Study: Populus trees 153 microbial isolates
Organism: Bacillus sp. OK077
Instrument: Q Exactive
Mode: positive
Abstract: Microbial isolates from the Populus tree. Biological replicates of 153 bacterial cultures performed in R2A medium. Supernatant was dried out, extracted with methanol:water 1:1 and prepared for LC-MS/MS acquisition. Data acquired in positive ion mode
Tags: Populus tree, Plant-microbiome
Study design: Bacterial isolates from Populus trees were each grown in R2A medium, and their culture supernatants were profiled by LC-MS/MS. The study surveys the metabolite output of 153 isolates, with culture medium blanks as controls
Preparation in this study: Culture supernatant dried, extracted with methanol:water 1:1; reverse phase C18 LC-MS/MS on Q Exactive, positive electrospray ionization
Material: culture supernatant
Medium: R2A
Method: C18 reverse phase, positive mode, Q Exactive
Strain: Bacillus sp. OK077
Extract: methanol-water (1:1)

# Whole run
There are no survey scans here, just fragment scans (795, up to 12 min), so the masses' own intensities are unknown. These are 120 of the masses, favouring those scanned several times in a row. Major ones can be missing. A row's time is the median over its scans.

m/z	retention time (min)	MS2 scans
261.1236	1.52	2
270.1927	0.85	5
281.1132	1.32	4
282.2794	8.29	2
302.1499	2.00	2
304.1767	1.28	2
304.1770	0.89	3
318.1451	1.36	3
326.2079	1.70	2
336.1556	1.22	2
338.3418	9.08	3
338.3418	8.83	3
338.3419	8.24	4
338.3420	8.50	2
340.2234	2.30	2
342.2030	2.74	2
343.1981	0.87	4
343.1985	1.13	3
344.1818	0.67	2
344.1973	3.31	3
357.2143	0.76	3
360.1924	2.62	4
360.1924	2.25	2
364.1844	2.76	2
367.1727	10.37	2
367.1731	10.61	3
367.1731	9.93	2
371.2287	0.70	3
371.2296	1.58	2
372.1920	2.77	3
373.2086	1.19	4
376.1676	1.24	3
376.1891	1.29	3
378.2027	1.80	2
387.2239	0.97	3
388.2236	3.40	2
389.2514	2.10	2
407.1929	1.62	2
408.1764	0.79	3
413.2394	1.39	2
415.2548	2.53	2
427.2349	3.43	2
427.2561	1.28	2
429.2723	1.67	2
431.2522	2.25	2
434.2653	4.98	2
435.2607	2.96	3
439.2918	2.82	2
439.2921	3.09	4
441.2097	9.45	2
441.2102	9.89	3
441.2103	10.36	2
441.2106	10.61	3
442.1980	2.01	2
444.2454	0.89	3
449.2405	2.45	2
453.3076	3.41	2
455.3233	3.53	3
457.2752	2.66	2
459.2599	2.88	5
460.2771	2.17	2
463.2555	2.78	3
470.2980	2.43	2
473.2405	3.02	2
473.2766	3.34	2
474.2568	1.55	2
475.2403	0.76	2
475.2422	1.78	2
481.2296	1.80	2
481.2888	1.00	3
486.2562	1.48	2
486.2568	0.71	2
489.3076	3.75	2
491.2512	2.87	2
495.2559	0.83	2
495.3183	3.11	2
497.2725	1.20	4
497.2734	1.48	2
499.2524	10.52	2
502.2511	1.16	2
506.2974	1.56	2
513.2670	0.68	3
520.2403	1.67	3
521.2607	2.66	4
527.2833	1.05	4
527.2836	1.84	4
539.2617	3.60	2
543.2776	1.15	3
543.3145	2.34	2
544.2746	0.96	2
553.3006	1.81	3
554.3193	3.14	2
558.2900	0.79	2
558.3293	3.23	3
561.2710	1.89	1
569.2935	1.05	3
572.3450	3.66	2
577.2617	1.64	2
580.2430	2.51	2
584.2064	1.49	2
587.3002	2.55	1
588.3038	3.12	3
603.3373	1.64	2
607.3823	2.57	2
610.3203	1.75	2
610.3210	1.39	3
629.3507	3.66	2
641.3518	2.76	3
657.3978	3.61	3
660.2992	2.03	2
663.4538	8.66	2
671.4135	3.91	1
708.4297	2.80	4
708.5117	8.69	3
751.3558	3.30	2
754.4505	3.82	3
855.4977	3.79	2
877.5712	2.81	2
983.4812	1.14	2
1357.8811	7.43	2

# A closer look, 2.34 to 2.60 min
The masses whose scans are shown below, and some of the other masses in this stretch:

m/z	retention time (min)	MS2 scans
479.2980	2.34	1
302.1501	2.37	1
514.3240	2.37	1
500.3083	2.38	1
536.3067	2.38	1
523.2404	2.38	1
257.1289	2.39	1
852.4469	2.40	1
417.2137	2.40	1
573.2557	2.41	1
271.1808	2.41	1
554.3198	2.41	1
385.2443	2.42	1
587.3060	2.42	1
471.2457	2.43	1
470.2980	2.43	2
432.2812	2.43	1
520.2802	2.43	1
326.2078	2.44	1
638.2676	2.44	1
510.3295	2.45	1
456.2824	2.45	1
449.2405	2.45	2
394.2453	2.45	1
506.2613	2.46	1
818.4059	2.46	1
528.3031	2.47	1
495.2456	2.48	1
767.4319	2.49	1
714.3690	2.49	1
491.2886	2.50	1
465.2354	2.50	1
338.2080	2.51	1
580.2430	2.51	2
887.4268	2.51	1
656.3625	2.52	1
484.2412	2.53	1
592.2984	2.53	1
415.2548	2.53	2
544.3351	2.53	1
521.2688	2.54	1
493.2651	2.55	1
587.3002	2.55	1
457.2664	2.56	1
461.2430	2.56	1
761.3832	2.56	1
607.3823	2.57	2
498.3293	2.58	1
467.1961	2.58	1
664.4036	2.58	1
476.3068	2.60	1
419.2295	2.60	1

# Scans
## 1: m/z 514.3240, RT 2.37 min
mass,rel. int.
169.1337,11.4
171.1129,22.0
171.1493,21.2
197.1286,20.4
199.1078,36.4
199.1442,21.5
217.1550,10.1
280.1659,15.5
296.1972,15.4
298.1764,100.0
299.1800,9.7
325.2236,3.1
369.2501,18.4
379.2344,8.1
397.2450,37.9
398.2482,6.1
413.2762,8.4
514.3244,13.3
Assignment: C24H44N5O7+; most likely C24H43N5O7 as [M+H]+. No structure assigned. Estimated probability 1.00. Class: Polypeptides.
Structure candidates for C24H43N5O7 [M+H]+, most likely first:
  CC(C)C(NC(=O)C(NC(=O)C(NC(=O)C1CCCN1C(=O)C(N)C(C)O)C(C)C)C(C)C)C(=O)O (in silico): 0.11
  other: 0.89
Peaks:
  169.1337 C9H17N2O+
  171.1129 C8H15N2O2+
  171.1493 C9H19N2O+
  197.1286 C10H17N2O2+
  199.1078 C9H15N2O3+
  199.1442 C10H19N2O2+
  217.1550 C10H21N2O3+
  280.1659 C14H22N3O3+
  296.1972 C15H26N3O3+
  298.1764 C14H24N3O4+
  369.2501 C18H33N4O4+ (loss of C6H11NO3)
  379.2344 C19H31N4O4+ (loss of C5H13NO3)
  397.2450 C19H33N4O5+ (loss of C5H11NO2)
  413.2762 C20H37N4O5+ (loss of C4H7NO2)
  514.3244 C24H44N5O7+ (precursor)

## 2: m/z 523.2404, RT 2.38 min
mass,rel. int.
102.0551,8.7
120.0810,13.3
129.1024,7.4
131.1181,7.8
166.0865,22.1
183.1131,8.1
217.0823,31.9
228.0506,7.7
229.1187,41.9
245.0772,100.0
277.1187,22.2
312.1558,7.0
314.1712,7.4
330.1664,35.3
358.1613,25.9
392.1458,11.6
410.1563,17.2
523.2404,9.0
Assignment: C24H35N4O9+; most likely C24H34N4O9 as [M+H]+. No structure assigned. Estimated probability 1.00.
Peaks:
  102.0551 C4H8NO2+
  131.1181 C6H15N2O+
  166.0865 C9H12NO2+
  183.1131 C9H15N2O2+
  217.0823 C8H13N2O5+
  228.0506 C9H10NO6+
  229.1187 C10H17N2O4+
  245.0772 C9H13N2O6+
  277.1187 C14H17N2O4+
  312.1558 C14H22N3O5+
  314.1712 C14H24N3O5+
  330.1664 C14H24N3O6+ (loss of C10H11NO3)
  358.1613 C15H24N3O7+ (loss of C9H11NO2)
  392.1458 C18H22N3O7+ (loss of C6H13NO2)
  410.1563 C18H24N3O8+ (loss of C6H11NO)
  523.2404 C24H35N4O9+ (precursor)

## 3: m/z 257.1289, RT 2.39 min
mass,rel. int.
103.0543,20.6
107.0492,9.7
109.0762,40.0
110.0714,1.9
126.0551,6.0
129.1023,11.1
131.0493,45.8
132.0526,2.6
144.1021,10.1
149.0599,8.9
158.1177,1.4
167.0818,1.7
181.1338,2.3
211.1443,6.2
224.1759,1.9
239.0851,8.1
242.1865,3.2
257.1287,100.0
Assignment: Tentative composition C15H17N2O2+. Estimated probability 0.81.
Peaks:
  103.0543 C8H7+ (loss of C7H10N2O2)
  107.0492 C7H7O+ (loss of C8H10N2O)
  109.0762 C6H9N2+ (loss of C9H8O2)
  126.0551 C6H8NO2+ (loss of C9H9N)
  131.0493 C9H7O+ (loss of C6H10N2O)
  149.0599 C9H9O2+ (loss of C6H8N2)
  257.1287 C15H17N2O2+ (precursor)

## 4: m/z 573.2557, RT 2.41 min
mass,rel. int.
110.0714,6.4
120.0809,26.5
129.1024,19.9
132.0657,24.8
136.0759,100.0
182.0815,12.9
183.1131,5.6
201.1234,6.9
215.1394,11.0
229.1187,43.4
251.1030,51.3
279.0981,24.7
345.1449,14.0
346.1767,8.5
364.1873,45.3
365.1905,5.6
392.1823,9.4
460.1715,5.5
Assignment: C28H37N4O9+; most likely C28H36N4O9 as [M+H]+. No structure assigned. Estimated probability 1.00. Class: Polypeptides.
Structure candidates for C28H36N4O9 [M+H]+, most likely first:
  CC(C)CC(N)C(=O)NC(CC(=O)O)C(=O)NC(Cc1ccc(O)cc1)C(=O)NC(Cc1ccc(O)cc1)C(=O)O (in silico): 0.12
  CCC(C)C(N)C(=O)NC(CC(=O)O)C(=O)NC(Cc1ccc(O)cc1)C(=O)NC(Cc1ccc(O)cc1)C(=O)O (in silico): 0.08
  other: 0.80
Peaks:
  110.0714 C5H8N3+
  132.0657 C5H10NO3+
  136.0759 C8H10NO+
  182.0815 C9H12NO3+
  183.1131 C9H15N2O2+
  201.1234 C9H17N2O3+
  215.1394 C10H19N2O3+
  229.1187 C10H17N2O4+
  251.1030 C12H15N2O4+
  279.0981 C13H15N2O5+
  345.1449 C18H21N2O5+
  346.1767 C18H24N3O4+
  364.1873 C18H26N3O5+
  392.1823 C19H26N3O6+ (loss of C9H11NO3)
  460.1715 C22H26N3O8+ (loss of C6H11NO)

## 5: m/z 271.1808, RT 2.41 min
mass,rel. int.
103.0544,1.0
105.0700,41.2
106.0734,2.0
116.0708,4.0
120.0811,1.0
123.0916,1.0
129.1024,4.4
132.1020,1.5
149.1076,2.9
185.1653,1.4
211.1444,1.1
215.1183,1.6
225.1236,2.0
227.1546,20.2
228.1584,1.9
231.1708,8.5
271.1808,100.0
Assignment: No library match. Ranked ion formulas (unconfirmed): C17H23N2O+ 0.43. By mass alone: 149.1076 C9H13N2+, 105.0700 C8H9+.

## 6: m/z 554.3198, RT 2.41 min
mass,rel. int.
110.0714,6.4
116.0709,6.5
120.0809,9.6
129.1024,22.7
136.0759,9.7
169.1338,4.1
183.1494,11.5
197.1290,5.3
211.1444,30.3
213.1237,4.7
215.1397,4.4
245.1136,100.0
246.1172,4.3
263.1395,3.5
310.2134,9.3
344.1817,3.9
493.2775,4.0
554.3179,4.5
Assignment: C26H44N5O8+; most likely C26H43N5O8 as [M+H]+. No structure assigned. Estimated probability 0.92.
Structure candidates for C26H43N5O8 [M+H]+, most likely first:
  CC(C)CC(N)C(=O)N1CCCC1C(=O)NC(C(=O)N1CCCC1C(=O)NC(CCC(=O)O)C(=O)O)C(C)C (in silico): 0.09
  CCC(C)C(N)C(=O)N1CCCC1C(=O)NC(C(=O)N1CCCC1C(=O)NC(CCC(=O)O)C(=O)O)C(C)C (in silico): 0.03
  other: 0.88
Peaks:
  110.0714 C5H8N3+
  116.0709 C5H10NO2+
  136.0759 C8H10NO+
  169.1338 C9H17N2O+
  183.1494 C10H19N2O+
  197.1290 C10H17N2O2+
  211.1444 C11H19N2O2+
  213.1237 C10H17N2O3+
  215.1397 C10H19N2O3+
  245.1136 C10H17N2O5+
  310.2134 C16H28N3O3+
  554.3179 C26H44N5O8+ (precursor)

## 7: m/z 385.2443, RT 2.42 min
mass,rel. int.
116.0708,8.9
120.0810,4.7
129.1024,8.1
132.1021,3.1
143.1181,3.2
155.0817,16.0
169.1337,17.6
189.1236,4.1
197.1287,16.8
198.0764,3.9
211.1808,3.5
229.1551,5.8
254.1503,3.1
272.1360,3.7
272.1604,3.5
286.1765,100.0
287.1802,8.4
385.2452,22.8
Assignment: C18H33N4O5+; most likely C18H32N4O5 as [M+H]+. No structure assigned. Estimated probability 0.99. Class: Polypeptides.
Peaks:
  116.0708 C5H10NO2+
  155.0817 C7H11N2O2+
  169.1337 C9H17N2O+
  189.1236 C8H17N2O3+ (loss of C10H16N2O2)
  197.1287 C10H17N2O2+ (loss of C8H16N2O3)
  229.1551 C11H21N2O3+ (loss of C7H12N2O2)
  286.1765 C13H24N3O4+ (loss of C5H9NO)
  385.2452 C18H33N4O5+ (precursor)

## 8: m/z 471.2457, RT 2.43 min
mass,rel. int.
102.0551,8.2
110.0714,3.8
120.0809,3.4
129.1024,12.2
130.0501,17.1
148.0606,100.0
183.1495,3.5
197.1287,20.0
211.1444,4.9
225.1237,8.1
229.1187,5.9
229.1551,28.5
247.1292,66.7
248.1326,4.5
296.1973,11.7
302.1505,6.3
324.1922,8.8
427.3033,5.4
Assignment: C21H35N4O8+; most likely C21H34N4O8 as [M+H]+. No structure assigned. Estimated probability 0.96. Class: Polypeptides.
Peaks:
  102.0551 C4H8NO2+
  130.0501 C5H8NO3+
  148.0606 C5H10NO4+
  197.1287 C10H17N2O2+
  211.1444 C11H19N2O2+
  225.1237 C11H17N2O3+
  229.1187 C10H17N2O4+
  229.1551 C11H21N2O3+
  247.1292 C10H19N2O5+
  296.1973 C15H26N3O3+ (loss of C6H9NO5)
  324.1922 C16H26N3O4+ (loss of C5H9NO4)

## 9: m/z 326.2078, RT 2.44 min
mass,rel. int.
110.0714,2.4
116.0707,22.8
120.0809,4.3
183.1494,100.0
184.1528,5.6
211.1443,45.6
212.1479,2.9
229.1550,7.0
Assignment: C16H28N3O4+; most likely C16H27N3O4 as [M+H]+. No structure assigned. Estimated probability 0.99.
Structure candidates for C16H27N3O4 [M+H]+, most likely first:
  Pro-Ile-Pro, CCC(C)C(NC(=O)C1CCCN1)C(=O)N1CCCC1C(=O)O: 0.47
  Pro-Leu-Pro, CC(C)CC(NC(=O)C1CCCN1)C(=O)N1CCCC1C(=O)O: 0.14
  other: 0.39
Peaks:
  116.0707 C5H10NO2+
  183.1494 C10H19N2O+ (loss of C6H9NO3)
  211.1443 C11H19N2O2+ (loss of C5H9NO2)
  229.1550 C11H21N2O3+ (loss of C5H7NO)

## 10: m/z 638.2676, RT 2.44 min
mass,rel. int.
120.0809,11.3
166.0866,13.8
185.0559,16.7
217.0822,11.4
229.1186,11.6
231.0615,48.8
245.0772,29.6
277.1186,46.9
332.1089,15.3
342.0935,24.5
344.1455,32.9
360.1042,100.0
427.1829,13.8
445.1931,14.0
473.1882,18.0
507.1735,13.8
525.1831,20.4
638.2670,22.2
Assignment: C28H40N5O12+; most likely C28H39N5O12 as [M+H]+. No structure assigned. Estimated probability 1.00. Class: Carboxylic acids and derivatives.
Peaks:
  166.0866 C9H12NO2+
  185.0559 C7H9N2O4+
  217.0822 C8H13N2O5+
  229.1186 C10H17N2O4+
  231.0615 C8H11N2O6+
  245.0772 C9H13N2O6+
  277.1186 C14H17N2O4+
  332.1089 C12H18N3O8+
  342.0935 C13H16N3O8+
  344.1455 C14H22N3O7+
  360.1042 C13H18N3O9+
  445.1931 C18H29N4O9+ (loss of C10H11NO3)
  473.1882 C19H29N4O10+ (loss of C9H11NO2)
  507.1735 C22H27N4O10+ (loss of C6H13NO2)
  525.1831 C22H29N4O11+ (loss of C6H11NO)
  638.2670 C28H40N5O12+ (precursor)

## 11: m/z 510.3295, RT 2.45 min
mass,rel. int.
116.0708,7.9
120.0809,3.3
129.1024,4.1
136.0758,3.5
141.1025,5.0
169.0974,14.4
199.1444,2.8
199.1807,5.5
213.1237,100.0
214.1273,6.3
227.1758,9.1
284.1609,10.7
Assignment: C25H44N5O6+; most likely C25H43N5O6 as [M+H]+. No structure assigned. Estimated probability 0.96. Class: Polypeptides.
Peaks:
  116.0708 C5H10NO2+
  141.1025 C7H13N2O+
  169.0974 C8H13N2O2+
  199.1807 C11H23N2O+
  213.1237 C10H17N2O3+
  227.1758 C12H23N2O2+
  284.1609 C13H22N3O4+

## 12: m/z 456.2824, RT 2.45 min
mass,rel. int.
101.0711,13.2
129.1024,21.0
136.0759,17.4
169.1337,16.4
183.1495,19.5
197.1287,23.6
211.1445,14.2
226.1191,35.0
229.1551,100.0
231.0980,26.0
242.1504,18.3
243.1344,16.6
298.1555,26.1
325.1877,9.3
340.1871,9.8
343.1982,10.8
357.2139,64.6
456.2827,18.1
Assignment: C21H38N5O6+; most likely C21H37N5O6 as [M+H]+. No structure assigned. Estimated probability 0.94.
Peaks:
  101.0711 C4H9N2O+
  136.0759 C8H10NO+
  169.1337 C9H17N2O+
  183.1495 C10H19N2O+
  197.1287 C10H17N2O2+
  211.1445 C11H19N2O2+
  226.1191 C10H16N3O3+
  229.1551 C11H21N2O3+
  231.0980 C9H15N2O5+
  242.1504 C11H20N3O3+
  243.1344 C11H19N2O4+
  325.1877 C15H25N4O4+ (loss of C6H13NO2)
  340.1871 C16H26N3O5+ (loss of C5H12N2O)
  343.1982 C15H27N4O5+ (loss of C6H11NO)
  357.2139 C16H29N4O5+ (loss of C5H9NO)
  456.2827 C21H38N5O6+ (precursor)

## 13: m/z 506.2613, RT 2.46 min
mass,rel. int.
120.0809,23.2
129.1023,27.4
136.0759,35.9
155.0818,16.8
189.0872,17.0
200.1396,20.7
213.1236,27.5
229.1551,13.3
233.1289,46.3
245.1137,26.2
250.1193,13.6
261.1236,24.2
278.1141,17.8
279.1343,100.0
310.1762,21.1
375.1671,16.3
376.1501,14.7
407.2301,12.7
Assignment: Tentative composition C24H36N5O7+. Estimated probability 0.58.
Peaks:
  136.0759 C8H10NO+
  155.0818 C7H11N2O2+
  189.0872 C7H13N2O4+
  200.1396 C9H18N3O2+
  213.1236 C10H17N2O3+
  229.1551 C11H21N2O3+
  233.1289 C13H17N2O2+
  245.1137 C10H17N2O5+
  250.1193 C12H16N3O3+
  261.1236 C14H17N2O3+
  278.1141 C13H16N3O4+
  279.1343 C14H19N2O4+
  310.1762 C15H24N3O4+ (loss of C9H12N2O3)
  375.1671 C18H23N4O5+ (loss of C6H13NO2)
  376.1501 C18H22N3O6+ (loss of C6H14N2O)
  407.2301 C20H31N4O5+ (loss of C4H5NO2)

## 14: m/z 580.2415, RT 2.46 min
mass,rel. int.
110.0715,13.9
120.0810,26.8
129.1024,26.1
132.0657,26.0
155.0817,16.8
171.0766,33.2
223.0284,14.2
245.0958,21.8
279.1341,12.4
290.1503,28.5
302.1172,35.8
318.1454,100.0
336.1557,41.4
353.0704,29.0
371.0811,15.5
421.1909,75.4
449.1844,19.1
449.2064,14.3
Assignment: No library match. No formula scored well. By mass alone: 171.0766 C7H11N2O3+, 155.0817 C7H11N2O2+, 132.0657 C5H10NO3+, 110.0715 C5H8N3+.

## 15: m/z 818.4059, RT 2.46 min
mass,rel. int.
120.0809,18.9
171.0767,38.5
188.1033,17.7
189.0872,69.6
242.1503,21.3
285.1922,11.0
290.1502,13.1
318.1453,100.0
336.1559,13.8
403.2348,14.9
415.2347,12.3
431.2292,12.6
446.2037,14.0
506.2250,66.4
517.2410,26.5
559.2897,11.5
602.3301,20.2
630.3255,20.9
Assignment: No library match. No formula scored well. By mass alone: 171.0767 C7H11N2O3+.

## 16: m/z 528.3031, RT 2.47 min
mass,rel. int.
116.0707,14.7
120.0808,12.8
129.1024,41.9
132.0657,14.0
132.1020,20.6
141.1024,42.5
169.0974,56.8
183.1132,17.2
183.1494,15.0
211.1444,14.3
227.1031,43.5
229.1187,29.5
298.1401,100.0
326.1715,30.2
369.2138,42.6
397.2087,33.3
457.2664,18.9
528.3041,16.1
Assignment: C24H42N5O8+; most likely C24H41N5O8 as [M+H]+. No structure assigned. This scan alone may not settle the call. Estimated probability 0.71.
Peaks:
  116.0707 C5H10NO2+
  132.0657 C5H10NO3+
  132.1020 C6H14NO2+
  141.1024 C7H13N2O+
  169.0974 C8H13N2O2+
  183.1132 C9H15N2O2+
  183.1494 C10H19N2O+
  211.1444 C11H19N2O2+
  227.1031 C10H15N2O4+
  229.1187 C10H17N2O4+
  298.1401 C13H20N3O5+
  326.1715 C15H24N3O5+
  369.2138 C17H29N4O5+ (loss of C7H13NO3)
  397.2087 C18H29N4O6+ (loss of C6H13NO2)
  457.2664 C21H37N4O7+ (loss of C3H5NO)
  528.3041 C24H42N5O8+ (precursor)

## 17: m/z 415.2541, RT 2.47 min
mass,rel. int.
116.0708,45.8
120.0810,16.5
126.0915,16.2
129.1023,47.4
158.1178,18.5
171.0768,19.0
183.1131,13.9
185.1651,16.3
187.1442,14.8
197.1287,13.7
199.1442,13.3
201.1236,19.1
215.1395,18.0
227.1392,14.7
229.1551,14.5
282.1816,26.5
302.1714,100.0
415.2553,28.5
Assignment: C19H35N4O6+; most likely C19H34N4O6 as [M+H]+. No structure assigned. Estimated probability 0.98.
Peaks:
  116.0708 C5H10NO2+
  126.0915 C7H12NO+
  158.1178 C8H16NO2+
  171.0768 C7H11N2O3+
  183.1131 C9H15N2O2+
  185.1651 C10H21N2O+
  187.1442 C9H19N2O2+
  197.1287 C10H17N2O2+
  199.1442 C10H19N2O2+
  201.1236 C9H17N2O3+
  215.1395 C10H19N2O3+
  227.1392 C11H19N2O3+ (loss of C8H16N2O3)
  229.1551 C11H21N2O3+ (loss of C8H14N2O3)
  282.1816 C14H24N3O3+ (loss of C5H11NO3)
  302.1714 C13H24N3O5+ (loss of C6H11NO)
  415.2553 C19H35N4O6+ (precursor)

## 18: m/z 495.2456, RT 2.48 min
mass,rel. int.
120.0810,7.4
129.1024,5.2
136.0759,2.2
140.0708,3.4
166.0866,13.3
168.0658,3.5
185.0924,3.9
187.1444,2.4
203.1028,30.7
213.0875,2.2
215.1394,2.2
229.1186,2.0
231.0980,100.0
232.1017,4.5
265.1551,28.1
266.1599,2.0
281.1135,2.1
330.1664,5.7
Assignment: C23H35N4O8+; most likely C23H34N4O8 as [M+H]+. No structure assigned. Estimated probability 1.00.
Structure candidates for C23H34N4O8 [M+H]+, most likely first:
  CC(C)C(NC(=O)C(CCC(=O)O)NC(=O)C(N)C(C)O)C(=O)NC(Cc1ccccc1)C(=O)O (in silico): 0.17
  other: 0.83
Peaks:
  166.0866 C9H12NO2+
  203.1028 C8H15N2O4+
  231.0980 C9H15N2O5+
  265.1551 C14H21N2O3+
  330.1664 C14H24N3O6+ (loss of C9H11NO2)

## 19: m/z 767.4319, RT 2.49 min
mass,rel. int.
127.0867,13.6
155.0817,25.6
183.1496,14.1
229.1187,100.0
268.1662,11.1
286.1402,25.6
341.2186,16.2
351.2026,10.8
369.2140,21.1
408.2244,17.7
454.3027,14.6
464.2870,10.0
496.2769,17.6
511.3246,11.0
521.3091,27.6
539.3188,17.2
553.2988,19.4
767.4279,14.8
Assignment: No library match. No formula scored well. By mass alone: 155.0817 C7H11N2O2+, 127.0867 C6H11N2O+.

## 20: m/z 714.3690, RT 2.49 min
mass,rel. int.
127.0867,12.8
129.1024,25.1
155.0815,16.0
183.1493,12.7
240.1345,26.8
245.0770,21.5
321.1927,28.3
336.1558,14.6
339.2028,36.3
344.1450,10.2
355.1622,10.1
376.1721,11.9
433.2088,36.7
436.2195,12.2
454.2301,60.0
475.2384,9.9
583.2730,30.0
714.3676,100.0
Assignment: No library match. Ranked ion formulas (unconfirmed): C38H46F2N9O3+ 0.89. The first would be C38H45F2N9O3 as [M+H]+. Assuming C38H46F2N9O3+: peaks explained: 321.1927 C16H25N4O3+, 240.1345 C11H18N3O3+, 183.1493 C10H19N2O+, 155.0815 C7H11N2O2+, 127.0867 C6H11N2O+.

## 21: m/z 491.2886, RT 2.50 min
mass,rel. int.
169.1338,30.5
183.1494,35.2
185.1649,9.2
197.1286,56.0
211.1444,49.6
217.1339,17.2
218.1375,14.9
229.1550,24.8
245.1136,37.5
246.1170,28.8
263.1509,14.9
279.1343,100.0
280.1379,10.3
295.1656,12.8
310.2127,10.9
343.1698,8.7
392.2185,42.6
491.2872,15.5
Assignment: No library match. No formula scored well. By mass alone: 169.1338 C9H17N2O+.

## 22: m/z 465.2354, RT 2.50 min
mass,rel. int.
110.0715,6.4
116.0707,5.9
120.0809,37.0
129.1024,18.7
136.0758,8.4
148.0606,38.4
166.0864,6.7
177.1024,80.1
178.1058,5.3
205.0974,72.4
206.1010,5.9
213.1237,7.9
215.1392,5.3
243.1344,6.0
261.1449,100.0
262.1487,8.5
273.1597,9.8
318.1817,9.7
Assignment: C22H33N4O7+; most likely C22H32N4O7 as [M+H]+. No structure assigned. Estimated probability 1.00. Class: Polypeptides.
Peaks:
  110.0715 C5H8N3+
  116.0707 C5H10NO2+
  136.0758 C8H10NO+
  148.0606 C5H10NO4+
  166.0864 C9H12NO2+
  177.1024 C10H13N2O+
  205.0974 C11H13N2O2+
  213.1237 C10H17N2O3+
  215.1392 C10H19N2O3+
  243.1344 C11H19N2O4+
  261.1449 C11H21N2O5+
  273.1597 C16H21N2O2+ (loss of C6H12N2O5)
  318.1817 C17H24N3O3+ (loss of C5H9NO4)

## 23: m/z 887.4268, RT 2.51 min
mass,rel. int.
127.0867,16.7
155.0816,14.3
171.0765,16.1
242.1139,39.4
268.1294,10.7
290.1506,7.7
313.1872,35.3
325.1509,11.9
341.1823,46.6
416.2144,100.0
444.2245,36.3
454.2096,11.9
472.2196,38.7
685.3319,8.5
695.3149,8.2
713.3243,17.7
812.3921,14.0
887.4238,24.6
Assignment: C40H59N10O13+; most likely C40H58N10O13 as [M+H]+. No structure assigned. Estimated probability 0.90.
Peaks:
  127.0867 C6H11N2O+
  155.0816 C7H11N2O2+
  171.0765 C7H11N2O3+
  242.1139 C10H16N3O4+
  268.1294 C12H18N3O4+
  290.1506 C15H20N3O3+
  812.3921 C38H54N9O11+ (loss of C2H5NO2)
  887.4238 C40H59N10O13+ (precursor)

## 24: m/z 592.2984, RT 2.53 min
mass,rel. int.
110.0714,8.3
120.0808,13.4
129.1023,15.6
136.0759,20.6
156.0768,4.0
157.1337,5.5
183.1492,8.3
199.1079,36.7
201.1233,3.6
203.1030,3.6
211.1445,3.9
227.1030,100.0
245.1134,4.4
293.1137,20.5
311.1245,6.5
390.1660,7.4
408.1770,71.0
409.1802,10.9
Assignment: C28H42N5O9+; most likely C28H41N5O9 as [M+H]+. No structure assigned. Estimated probability 0.71.
Structure candidates for C28H41N5O9 [M+H]+, most likely first:
  CCC(C)C(NC(=O)C1CCCN1C(=O)C(N)CCC(=O)O)C(=O)NC(Cc1ccc(O)cc1)C(=O)NC(C)C(=O)O: 0.18
  CC(C)CC(N)C(=O)N1CCCC1C(=O)NC(CCC(=O)O)C(=O)NC(Cc1ccc(O)cc1)C(=O)NC(C)C(=O)O (in silico): 0.05
  other: 0.77
Peaks:
  110.0714 C5H8N3+
  136.0759 C8H10NO+
  157.1337 C8H17N2O+
  183.1492 C10H19N2O+
  199.1079 C9H15N2O3+
  227.1030 C10H15N2O4+
  245.1134 C10H17N2O5+
  293.1137 C14H17N2O5+
  311.1245 C14H19N2O6+
  390.1660 C19H24N3O6+
  408.1770 C19H26N3O7+ (loss of C9H16N2O2)

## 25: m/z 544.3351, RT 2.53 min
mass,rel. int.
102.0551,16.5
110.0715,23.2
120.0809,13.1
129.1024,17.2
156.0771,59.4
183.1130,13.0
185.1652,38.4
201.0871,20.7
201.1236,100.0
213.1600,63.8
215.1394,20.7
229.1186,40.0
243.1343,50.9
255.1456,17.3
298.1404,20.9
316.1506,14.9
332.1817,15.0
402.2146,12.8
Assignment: Tentative composition C25H46N5O8+. This ion alone may not settle the call. Estimated probability 0.61.
Peaks:
  102.0551 C4H8NO2+
  110.0715 C5H8N3+
  156.0771 C6H10N3O2+
  183.1130 C9H15N2O2+
  185.1652 C10H21N2O+
  201.0871 C8H13N2O4+
  201.1236 C9H17N2O3+
  213.1600 C11H21N2O2+
  215.1394 C10H19N2O3+
  229.1186 C10H17N2O4+
  243.1343 C11H19N2O4+
  255.1456 C11H19N4O3+
  298.1404 C13H20N3O5+
  316.1506 C13H22N3O6+
  332.1817 C14H26N3O6+
  402.2146 C22H30N2O5+•

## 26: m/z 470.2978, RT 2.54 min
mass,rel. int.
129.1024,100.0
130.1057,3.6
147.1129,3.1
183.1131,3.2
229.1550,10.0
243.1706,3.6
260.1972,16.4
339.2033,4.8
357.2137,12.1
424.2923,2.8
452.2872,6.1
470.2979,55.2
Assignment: The ion is C22H40N5O6+. Estimated probability 0.91.
Peaks:
  229.1550 C11H21N2O3+
  260.1972 C12H26N3O3+
  339.2033 C16H27N4O4+ (loss of C6H13NO2)
  357.2137 C16H29N4O5+ (loss of C6H11NO)
  452.2872 C22H38N5O5+ (loss of H2O)
  470.2979 C22H40N5O6+ (precursor)

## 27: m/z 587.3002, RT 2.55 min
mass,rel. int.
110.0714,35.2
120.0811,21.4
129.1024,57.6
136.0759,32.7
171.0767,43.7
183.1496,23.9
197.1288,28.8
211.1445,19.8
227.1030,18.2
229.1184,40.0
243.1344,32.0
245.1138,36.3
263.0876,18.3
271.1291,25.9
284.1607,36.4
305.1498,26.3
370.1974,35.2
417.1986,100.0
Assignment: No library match. No formula scored well. By mass alone: 171.0767 C7H11N2O3+, 136.0759 C8H10NO+, 110.0714 C5H8N3+.

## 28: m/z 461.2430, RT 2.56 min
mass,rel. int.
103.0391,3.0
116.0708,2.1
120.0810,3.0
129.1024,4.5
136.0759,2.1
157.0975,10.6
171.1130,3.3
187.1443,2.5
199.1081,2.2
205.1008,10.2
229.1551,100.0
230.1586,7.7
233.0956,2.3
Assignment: The ion is C20H37N4O6S+. Estimated probability 0.99. Class: Carboxylic acids and derivatives.
Peaks:
  157.0975 C7H13N2O2+
  229.1551 C11H21N2O3+

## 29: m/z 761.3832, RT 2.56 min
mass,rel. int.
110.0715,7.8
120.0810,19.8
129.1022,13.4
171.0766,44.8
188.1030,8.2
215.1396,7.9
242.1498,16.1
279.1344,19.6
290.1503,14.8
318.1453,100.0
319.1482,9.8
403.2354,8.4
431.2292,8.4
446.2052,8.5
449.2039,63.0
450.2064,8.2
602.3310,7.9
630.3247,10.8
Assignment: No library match. No formula scored well. By mass alone: 171.0766 C7H11N2O3+, 110.0715 C5H8N3+.

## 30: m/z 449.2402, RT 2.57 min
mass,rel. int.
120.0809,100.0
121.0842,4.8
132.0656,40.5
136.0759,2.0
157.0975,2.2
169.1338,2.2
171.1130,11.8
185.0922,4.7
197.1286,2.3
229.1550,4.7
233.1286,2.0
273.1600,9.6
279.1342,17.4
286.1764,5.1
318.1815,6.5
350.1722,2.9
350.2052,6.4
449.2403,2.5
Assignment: C22H33N4O6+; most likely C22H32N4O6 as [M+H]+. No structure assigned. Estimated probability 0.97. Class: Carboxylic acids and derivatives.
Structure candidates for C22H32N4O6 [M+H]+, most likely first:
  CC(C)CC(N)C(=O)NCC(=O)NC(Cc1ccccc1)C(=O)N1CC(O)CC1C(=O)O (in silico): 0.17
  other: 0.83
Peaks:
  132.0656 C5H10NO3+
  171.1130 C8H15N2O2+
  185.0922 C8H13N2O3+
  229.1550 C11H21N2O3+
  273.1600 C16H21N2O2+ (loss of C6H12N2O4)
  279.1342 C14H19N2O4+ (loss of C8H14N2O2)
  286.1764 C13H24N3O4+ (loss of C9H9NO2)
  318.1815 C17H24N3O3+ (loss of C5H9NO3)
  449.2403 C22H33N4O6+ (precursor)

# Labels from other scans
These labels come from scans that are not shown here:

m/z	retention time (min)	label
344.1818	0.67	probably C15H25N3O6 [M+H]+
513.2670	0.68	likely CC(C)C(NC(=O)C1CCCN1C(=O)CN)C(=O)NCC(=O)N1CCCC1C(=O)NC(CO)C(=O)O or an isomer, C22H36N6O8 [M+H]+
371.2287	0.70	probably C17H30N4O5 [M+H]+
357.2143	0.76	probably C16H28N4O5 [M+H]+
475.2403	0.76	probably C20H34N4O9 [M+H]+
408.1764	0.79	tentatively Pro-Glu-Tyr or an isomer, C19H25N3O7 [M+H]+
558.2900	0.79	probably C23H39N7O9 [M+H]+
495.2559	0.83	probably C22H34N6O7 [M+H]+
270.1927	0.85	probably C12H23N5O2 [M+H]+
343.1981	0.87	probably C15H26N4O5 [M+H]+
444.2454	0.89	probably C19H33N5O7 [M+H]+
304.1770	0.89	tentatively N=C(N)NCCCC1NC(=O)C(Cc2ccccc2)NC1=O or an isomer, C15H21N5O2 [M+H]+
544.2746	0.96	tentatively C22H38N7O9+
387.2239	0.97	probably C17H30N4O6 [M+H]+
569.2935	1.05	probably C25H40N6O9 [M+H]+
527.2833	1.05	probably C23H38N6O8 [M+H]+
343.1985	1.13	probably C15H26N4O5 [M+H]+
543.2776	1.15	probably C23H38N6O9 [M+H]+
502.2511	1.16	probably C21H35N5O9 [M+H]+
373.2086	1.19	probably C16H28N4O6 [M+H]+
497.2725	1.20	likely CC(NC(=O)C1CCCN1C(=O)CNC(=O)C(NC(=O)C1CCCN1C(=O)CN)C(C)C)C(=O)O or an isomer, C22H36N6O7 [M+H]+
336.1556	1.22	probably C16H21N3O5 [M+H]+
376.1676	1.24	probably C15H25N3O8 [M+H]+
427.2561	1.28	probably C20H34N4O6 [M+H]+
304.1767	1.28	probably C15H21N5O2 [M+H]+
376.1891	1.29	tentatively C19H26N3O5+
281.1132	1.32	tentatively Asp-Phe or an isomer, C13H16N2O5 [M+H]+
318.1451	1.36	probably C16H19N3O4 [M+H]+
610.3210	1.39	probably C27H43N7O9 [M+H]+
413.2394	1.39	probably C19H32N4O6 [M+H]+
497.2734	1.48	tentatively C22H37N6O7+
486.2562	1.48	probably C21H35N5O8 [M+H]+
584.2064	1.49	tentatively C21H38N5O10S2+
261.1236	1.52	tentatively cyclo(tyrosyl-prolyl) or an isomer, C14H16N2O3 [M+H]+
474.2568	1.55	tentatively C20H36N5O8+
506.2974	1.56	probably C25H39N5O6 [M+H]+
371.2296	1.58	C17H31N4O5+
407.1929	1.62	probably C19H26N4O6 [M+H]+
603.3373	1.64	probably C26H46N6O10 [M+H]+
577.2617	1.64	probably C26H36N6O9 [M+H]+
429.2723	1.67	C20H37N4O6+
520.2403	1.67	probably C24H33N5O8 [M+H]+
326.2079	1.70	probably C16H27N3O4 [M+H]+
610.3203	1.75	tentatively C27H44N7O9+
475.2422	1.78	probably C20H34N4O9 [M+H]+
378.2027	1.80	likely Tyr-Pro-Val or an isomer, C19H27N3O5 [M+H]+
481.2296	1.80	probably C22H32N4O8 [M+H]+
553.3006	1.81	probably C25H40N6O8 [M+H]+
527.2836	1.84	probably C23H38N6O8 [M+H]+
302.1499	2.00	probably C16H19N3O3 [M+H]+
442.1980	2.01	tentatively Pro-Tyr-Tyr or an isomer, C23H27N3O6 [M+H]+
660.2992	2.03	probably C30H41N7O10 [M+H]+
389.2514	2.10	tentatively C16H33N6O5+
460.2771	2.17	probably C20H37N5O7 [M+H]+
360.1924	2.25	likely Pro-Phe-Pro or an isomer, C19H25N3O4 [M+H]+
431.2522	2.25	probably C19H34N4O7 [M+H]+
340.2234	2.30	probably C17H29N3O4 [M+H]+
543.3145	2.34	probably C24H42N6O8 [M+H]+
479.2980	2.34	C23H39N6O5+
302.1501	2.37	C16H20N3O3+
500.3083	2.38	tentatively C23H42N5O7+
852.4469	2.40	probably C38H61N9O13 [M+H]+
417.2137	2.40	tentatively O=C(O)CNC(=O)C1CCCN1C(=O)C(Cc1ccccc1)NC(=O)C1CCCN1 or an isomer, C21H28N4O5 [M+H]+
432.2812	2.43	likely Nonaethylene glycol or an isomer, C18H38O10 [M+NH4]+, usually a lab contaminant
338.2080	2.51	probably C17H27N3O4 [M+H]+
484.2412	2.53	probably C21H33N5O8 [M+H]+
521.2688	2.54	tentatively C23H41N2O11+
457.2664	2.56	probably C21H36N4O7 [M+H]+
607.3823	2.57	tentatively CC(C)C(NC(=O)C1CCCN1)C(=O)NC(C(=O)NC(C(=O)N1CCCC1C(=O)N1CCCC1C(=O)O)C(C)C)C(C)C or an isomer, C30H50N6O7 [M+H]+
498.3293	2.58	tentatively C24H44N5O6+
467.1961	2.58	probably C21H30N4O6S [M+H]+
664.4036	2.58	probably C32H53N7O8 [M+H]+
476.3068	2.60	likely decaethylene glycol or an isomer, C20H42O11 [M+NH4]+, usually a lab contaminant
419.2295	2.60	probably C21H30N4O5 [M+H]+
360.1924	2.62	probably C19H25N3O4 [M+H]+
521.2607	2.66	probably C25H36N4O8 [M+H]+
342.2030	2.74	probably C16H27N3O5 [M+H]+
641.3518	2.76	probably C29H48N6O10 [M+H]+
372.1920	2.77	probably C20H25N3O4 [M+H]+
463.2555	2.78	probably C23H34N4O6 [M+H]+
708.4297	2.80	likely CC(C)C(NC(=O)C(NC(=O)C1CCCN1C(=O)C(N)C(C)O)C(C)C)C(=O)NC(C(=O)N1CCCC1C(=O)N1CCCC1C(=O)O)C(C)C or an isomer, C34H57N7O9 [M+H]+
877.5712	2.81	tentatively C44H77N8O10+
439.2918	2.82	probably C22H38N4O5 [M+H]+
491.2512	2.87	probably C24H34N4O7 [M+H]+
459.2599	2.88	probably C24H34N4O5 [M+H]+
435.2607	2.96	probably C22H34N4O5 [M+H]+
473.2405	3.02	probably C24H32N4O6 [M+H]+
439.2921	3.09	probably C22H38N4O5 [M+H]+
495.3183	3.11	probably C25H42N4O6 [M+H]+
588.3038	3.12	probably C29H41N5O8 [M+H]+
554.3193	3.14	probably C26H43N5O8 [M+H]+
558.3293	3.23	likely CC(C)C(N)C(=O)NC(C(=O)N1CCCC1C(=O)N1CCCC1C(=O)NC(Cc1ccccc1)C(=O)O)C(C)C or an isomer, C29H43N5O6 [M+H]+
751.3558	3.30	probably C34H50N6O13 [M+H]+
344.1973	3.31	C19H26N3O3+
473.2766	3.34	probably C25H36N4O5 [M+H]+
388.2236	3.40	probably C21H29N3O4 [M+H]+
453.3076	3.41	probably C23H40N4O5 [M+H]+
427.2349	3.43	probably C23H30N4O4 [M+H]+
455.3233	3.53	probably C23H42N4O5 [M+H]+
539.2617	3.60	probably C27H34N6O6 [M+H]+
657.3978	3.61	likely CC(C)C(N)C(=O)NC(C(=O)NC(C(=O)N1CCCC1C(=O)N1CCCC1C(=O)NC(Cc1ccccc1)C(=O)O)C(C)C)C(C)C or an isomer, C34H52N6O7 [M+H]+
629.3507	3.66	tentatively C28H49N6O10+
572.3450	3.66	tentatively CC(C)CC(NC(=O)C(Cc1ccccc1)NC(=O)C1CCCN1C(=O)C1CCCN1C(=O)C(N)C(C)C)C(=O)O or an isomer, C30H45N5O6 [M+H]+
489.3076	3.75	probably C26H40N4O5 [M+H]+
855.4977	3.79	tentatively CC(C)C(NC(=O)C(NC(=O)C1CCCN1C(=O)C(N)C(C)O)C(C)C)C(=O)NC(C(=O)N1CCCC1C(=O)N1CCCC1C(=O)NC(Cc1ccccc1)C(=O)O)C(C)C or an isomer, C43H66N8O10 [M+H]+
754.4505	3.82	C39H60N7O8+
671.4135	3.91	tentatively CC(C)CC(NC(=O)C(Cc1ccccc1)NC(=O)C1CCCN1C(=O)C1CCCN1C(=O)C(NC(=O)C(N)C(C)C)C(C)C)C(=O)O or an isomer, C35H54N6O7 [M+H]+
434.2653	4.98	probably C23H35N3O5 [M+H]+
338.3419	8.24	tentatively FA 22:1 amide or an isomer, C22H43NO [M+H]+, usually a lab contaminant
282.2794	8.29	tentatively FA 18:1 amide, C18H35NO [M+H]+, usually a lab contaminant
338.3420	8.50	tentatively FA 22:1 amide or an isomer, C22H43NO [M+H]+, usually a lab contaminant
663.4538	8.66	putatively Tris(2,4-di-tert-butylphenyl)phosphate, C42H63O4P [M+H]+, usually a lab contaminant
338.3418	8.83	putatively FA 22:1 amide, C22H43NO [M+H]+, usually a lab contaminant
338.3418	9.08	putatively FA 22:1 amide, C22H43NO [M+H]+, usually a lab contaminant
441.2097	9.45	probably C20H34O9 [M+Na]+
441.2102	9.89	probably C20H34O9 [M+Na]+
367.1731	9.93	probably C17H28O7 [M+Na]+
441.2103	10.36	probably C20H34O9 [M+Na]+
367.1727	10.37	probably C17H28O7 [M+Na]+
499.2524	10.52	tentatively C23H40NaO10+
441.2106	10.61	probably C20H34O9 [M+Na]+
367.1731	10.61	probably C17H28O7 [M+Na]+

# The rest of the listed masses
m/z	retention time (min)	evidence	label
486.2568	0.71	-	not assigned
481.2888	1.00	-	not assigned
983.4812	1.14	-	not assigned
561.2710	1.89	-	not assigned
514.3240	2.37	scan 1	probably C24H43N5O7 [M+H]+
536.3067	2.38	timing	probably [M+Na]+ of the molecule that gives 514.3240 (C24H43N5O7)
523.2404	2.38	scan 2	probably C24H34N4O9 [M+H]+
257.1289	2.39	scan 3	tentatively C15H17N2O2+
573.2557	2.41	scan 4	probably C28H36N4O9 [M+H]+
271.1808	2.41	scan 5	not assigned
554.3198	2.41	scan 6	probably C26H43N5O8 [M+H]+
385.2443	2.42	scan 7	probably C18H32N4O5 [M+H]+
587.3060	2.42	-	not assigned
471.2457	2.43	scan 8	probably C21H34N4O8 [M+H]+
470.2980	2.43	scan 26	C22H40N5O6+
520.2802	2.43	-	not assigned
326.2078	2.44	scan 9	probably C16H27N3O4 [M+H]+
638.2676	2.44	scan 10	probably C28H39N5O12 [M+H]+
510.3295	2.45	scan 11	probably C25H43N5O6 [M+H]+
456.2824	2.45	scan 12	probably C21H37N5O6 [M+H]+
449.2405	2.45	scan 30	probably C22H32N4O6 [M+H]+
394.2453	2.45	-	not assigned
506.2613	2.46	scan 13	tentatively C24H36N5O7+
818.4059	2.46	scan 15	not assigned
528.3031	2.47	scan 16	probably C24H41N5O8 [M+H]+
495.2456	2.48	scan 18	probably C23H34N4O8 [M+H]+
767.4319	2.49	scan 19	not assigned
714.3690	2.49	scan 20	not assigned
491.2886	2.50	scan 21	not assigned
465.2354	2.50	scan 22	probably C22H32N4O7 [M+H]+
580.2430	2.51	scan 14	not assigned
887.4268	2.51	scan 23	probably C40H58N10O13 [M+H]+
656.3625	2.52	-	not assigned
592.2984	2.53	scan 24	probably C28H41N5O9 [M+H]+
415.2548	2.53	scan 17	probably C19H34N4O6 [M+H]+
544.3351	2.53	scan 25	tentatively C25H46N5O8+
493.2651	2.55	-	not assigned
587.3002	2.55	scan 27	not assigned
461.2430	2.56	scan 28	C20H37N4O6S+
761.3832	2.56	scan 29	not assigned
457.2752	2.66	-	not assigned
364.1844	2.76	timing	probably [M+Na]+ of the molecule that gives 342.2030 (C16H27N3O5)
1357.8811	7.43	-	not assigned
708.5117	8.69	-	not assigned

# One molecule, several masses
- At 2.37 min, 2 masses probably come from one molecule, C24H43N5O7: 514.3240 [M+H]+ and 536.3067 [M+Na]+.
- At 2.74 min, 2 masses probably come from one molecule, C16H27N3O5: 342.2030 [M+H]+ and 364.1844 [M+Na]+.